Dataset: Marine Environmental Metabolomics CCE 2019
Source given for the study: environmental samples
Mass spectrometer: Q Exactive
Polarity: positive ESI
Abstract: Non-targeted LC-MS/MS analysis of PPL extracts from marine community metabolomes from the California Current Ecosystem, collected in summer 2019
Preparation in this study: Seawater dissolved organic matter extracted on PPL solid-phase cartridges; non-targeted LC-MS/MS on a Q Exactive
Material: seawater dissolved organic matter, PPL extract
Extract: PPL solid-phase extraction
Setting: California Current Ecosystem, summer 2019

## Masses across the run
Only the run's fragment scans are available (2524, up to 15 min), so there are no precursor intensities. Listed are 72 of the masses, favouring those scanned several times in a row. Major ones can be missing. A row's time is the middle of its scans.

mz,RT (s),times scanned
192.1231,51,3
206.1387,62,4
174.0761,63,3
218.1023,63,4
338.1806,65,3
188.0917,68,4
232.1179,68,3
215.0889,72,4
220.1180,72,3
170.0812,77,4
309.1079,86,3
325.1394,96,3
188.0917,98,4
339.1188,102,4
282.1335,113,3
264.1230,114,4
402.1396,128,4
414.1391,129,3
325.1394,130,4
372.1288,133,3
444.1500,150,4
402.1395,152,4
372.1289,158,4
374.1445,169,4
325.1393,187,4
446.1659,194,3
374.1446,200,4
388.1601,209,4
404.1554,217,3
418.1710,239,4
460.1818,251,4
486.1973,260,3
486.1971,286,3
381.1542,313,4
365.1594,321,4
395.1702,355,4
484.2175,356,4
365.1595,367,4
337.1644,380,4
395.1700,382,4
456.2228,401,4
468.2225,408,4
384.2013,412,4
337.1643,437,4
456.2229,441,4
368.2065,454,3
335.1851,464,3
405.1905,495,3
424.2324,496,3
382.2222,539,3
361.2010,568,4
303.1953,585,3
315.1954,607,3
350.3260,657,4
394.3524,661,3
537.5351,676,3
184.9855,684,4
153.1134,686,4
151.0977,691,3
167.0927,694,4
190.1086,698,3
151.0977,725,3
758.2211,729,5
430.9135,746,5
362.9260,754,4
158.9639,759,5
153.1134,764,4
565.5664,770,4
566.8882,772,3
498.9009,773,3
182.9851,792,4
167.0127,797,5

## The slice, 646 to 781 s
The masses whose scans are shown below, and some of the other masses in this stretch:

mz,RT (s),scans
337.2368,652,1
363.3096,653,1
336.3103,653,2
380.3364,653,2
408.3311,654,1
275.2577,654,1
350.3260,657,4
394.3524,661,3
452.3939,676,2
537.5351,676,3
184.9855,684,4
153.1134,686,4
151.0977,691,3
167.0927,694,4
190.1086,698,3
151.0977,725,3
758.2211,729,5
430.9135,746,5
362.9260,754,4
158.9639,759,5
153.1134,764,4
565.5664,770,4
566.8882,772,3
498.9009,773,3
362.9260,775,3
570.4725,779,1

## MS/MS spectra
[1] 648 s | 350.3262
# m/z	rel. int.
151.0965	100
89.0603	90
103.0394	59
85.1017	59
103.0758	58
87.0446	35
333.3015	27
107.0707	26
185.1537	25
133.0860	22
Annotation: [M+NH4]+ of C19H40O4; a weak lead is 2-[2-(2-tridecoxyethoxy)ethoxy]ethanol, CCCCCCCCCCCCCOCCOCCOCCO or something close to it. Confidence 0.52.
Peak assignments: m/z 333.3015 C19H41O4+; m/z 185.1537 C11H21O2+; m/z 151.0965 C6H15O4+; m/z 107.0707 C4H11O3+; m/z 103.0758 C5H11O2+; m/z 103.0394 C4H7O3+; m/z 87.0446 C4H7O2+; m/z 85.1017 C6H13+

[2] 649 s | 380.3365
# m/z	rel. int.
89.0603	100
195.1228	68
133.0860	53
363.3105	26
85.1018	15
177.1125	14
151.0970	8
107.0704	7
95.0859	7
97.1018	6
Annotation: [M+NH4]+ of C20H42O5; probably 3,6,9,12-Tetraoxatetracosan-1-ol, CCCCCCCCCCCCOCCOCCOCCOCCO or a near isomer. Confidence 0.81. Class: Organooxygen compounds.
Peak assignments: m/z 363.3105 C20H43O5+; m/z 195.1228 C8H19O5+; m/z 151.0970 C6H15O4+; m/z 107.0704 C4H11O3+; m/z 97.1018 C7H13+; m/z 95.0859 C7H11+; m/z 85.1018 C6H13+

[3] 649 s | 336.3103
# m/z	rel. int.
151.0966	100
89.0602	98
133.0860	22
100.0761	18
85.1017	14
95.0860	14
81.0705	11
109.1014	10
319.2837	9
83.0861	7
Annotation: [M+NH4]+ of C18H38O4; a weak lead is Triethylene Glycol Monododecyl Ether, CCCCCCCCCCCCOCCOCCOCCO or something close to it. Confidence 0.69.
Peak assignments: m/z 151.0966 C6H15O4+; m/z 109.1014 C8H13+; m/z 95.0860 C7H11+; m/z 85.1017 C6H13+; m/z 83.0861 C6H11+; m/z 81.0705 C6H9+

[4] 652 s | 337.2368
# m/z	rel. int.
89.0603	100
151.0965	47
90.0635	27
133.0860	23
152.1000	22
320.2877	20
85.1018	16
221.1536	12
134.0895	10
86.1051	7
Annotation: Likely formula C20H32O4 ([M+H]+, ion C20H33O4+). Confidence 0.84.
Peak assignments: m/z 221.1536 C14H21O2+; m/z 151.0965 C6H15O4+; m/z 85.1018 C6H13+

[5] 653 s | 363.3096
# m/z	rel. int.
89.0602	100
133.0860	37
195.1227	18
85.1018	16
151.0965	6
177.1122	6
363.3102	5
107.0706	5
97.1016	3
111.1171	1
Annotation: Comes out with scan 2, and the two masses fit one molecule, C20H42O5, as [M+NH4]+ there and [M+H]+ here. [M+H]+ of C20H42O5; a weak lead is 3,6,9,12-Tetraoxatetracosan-1-ol, CCCCCCCCCCCCOCCOCCOCCOCCO or something close to it. Confidence 0.58. Class: Organooxygen compounds.
Peak assignments: m/z 363.3102 precursor; m/z 195.1227 C8H19O5+; m/z 151.0965 C6H15O4+; m/z 107.0706 C4H11O3+; m/z 85.1018 C6H13+
Candidates for C20H42O5 [M+H]+, with the chance of each: 0.30 3,6,9,12-Tetraoxatetracosan-1-ol, CCCCCCCCCCCCOCCOCCOCCOCCO; 0.03 2-[2-[2-[2-(3-methylundecoxy)ethoxy]ethoxy]ethoxy]ethanol, CCCCCCCCC(C)CCOCCOCCOCCOCCO; 0.67 none of these

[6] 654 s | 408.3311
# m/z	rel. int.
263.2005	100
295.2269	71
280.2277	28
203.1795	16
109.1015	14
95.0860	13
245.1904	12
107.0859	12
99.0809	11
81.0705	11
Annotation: Ion formula probably C21H46NO6+. This scan alone may not settle the call. Confidence 0.74.
Peak assignments: m/z 295.2269 C18H31O3+; m/z 203.1795 C15H23+; m/z 109.1015 C8H13+; m/z 107.0859 C8H11+; m/z 99.0809 C6H11O+; m/z 95.0860 C7H11+; m/z 81.0705 C6H9+
Candidates for C21H42O6 [M+NH4]+, with the chance of each: 0.35 2-[2-[2-(2-dodecoxyethoxy)ethoxy]ethoxy]ethyl formate, CCCCCCCCCCCCOCCOCCOCCOCCOC=O; 0.65 none of these

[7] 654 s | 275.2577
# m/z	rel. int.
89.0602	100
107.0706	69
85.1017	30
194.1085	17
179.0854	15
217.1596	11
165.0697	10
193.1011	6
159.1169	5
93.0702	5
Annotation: [M+H]+ of C16H34O3; a weak lead is 2-(2-dodecoxyethoxy)ethanol, CCCCCCCCCCCCOCCOCCO or something close to it. Confidence 0.57. Class: Organooxygen compounds.
Peak assignments: m/z 107.0706 C4H11O3+; m/z 93.0702 C7H9+; m/z 85.1017 C6H13+

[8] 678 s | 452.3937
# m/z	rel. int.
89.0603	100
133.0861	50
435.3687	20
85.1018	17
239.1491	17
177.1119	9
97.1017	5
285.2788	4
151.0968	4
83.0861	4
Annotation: Likely formula C24H50O6 ([M+NH4]+, ion C24H54NO6+). Confidence 0.97.
Peak assignments: m/z 435.3687 C24H51O6+; m/z 239.1491 C10H23O6+; m/z 97.1017 C7H13+; m/z 85.1018 C6H13+
Candidates for C24H50O6 [M+NH4]+, with the chance of each: 0.54 CCCCCCCCCCCCCCOCCOCCOCCOCCOCCO; 0.46 none of these

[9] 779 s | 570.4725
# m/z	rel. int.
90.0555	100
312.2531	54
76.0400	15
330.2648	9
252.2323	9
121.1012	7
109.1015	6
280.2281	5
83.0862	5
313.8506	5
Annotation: Ion formula C33H64NO6+; adduct and structure open. Confidence 0.96. Class: Carboxylic acids and derivatives.
Peak assignments: m/z 330.2648 C18H36NO4+; m/z 312.2531 C18H34NO3+; m/z 280.2281 C17H30NO2+; m/z 252.2323 C16H30NO+; m/z 121.1012 C9H13+; m/z 109.1015 C8H13+; m/z 90.0555 C3H8NO2+; m/z 83.0862 C6H11+; m/z 76.0400 C2H6NO2+

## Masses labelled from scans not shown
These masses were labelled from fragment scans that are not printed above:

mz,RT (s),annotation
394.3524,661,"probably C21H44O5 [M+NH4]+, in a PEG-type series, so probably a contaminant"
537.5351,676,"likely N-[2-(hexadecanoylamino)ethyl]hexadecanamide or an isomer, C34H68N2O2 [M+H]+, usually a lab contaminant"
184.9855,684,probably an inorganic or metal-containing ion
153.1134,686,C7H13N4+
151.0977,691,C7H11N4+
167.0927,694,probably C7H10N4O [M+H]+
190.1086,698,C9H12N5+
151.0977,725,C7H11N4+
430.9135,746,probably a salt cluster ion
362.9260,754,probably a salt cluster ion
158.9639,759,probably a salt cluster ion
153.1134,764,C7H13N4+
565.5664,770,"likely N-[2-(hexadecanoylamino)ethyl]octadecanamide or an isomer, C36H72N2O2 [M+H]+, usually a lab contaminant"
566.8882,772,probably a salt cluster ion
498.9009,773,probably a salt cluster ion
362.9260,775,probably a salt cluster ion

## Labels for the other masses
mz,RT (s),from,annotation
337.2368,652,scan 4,probably C20H32O4 [M+H]+
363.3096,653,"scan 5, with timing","probably [M+H]+ of the molecule that gives 380.3364 (likely 3,6,9,12-Tetraoxatetracosan-1-ol or an isomer), usually a lab contaminant"
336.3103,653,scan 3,"tentatively Triethylene Glycol Monododecyl Ether or an isomer, C18H38O4 [M+NH4]+, usually a lab contaminant"
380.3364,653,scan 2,"likely 3,6,9,12-Tetraoxatetracosan-1-ol or an isomer, C20H42O5 [M+NH4]+, usually a lab contaminant"
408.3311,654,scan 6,tentatively C21H46NO6+
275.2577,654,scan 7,"tentatively 2-(2-dodecoxyethoxy)ethanol or an isomer, C16H34O3 [M+H]+, usually a lab contaminant"
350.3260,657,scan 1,"tentatively 2-[2-(2-tridecoxyethoxy)ethoxy]ethanol or an isomer, C19H40O4 [M+NH4]+, usually a lab contaminant"
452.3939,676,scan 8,"probably C24H50O6 [M+NH4]+, in a PEG-type series, so probably a contaminant"
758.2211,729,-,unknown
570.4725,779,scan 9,C33H64NO6+

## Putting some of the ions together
- At 653 s, 2 masses probably come from one molecule, likely 3,6,9,12-Tetraoxatetracosan-1-ol or an isomer (C20H42O5), usually a lab contaminant: 380.3364 [M+NH4]+ and 363.3096 [M+H]+.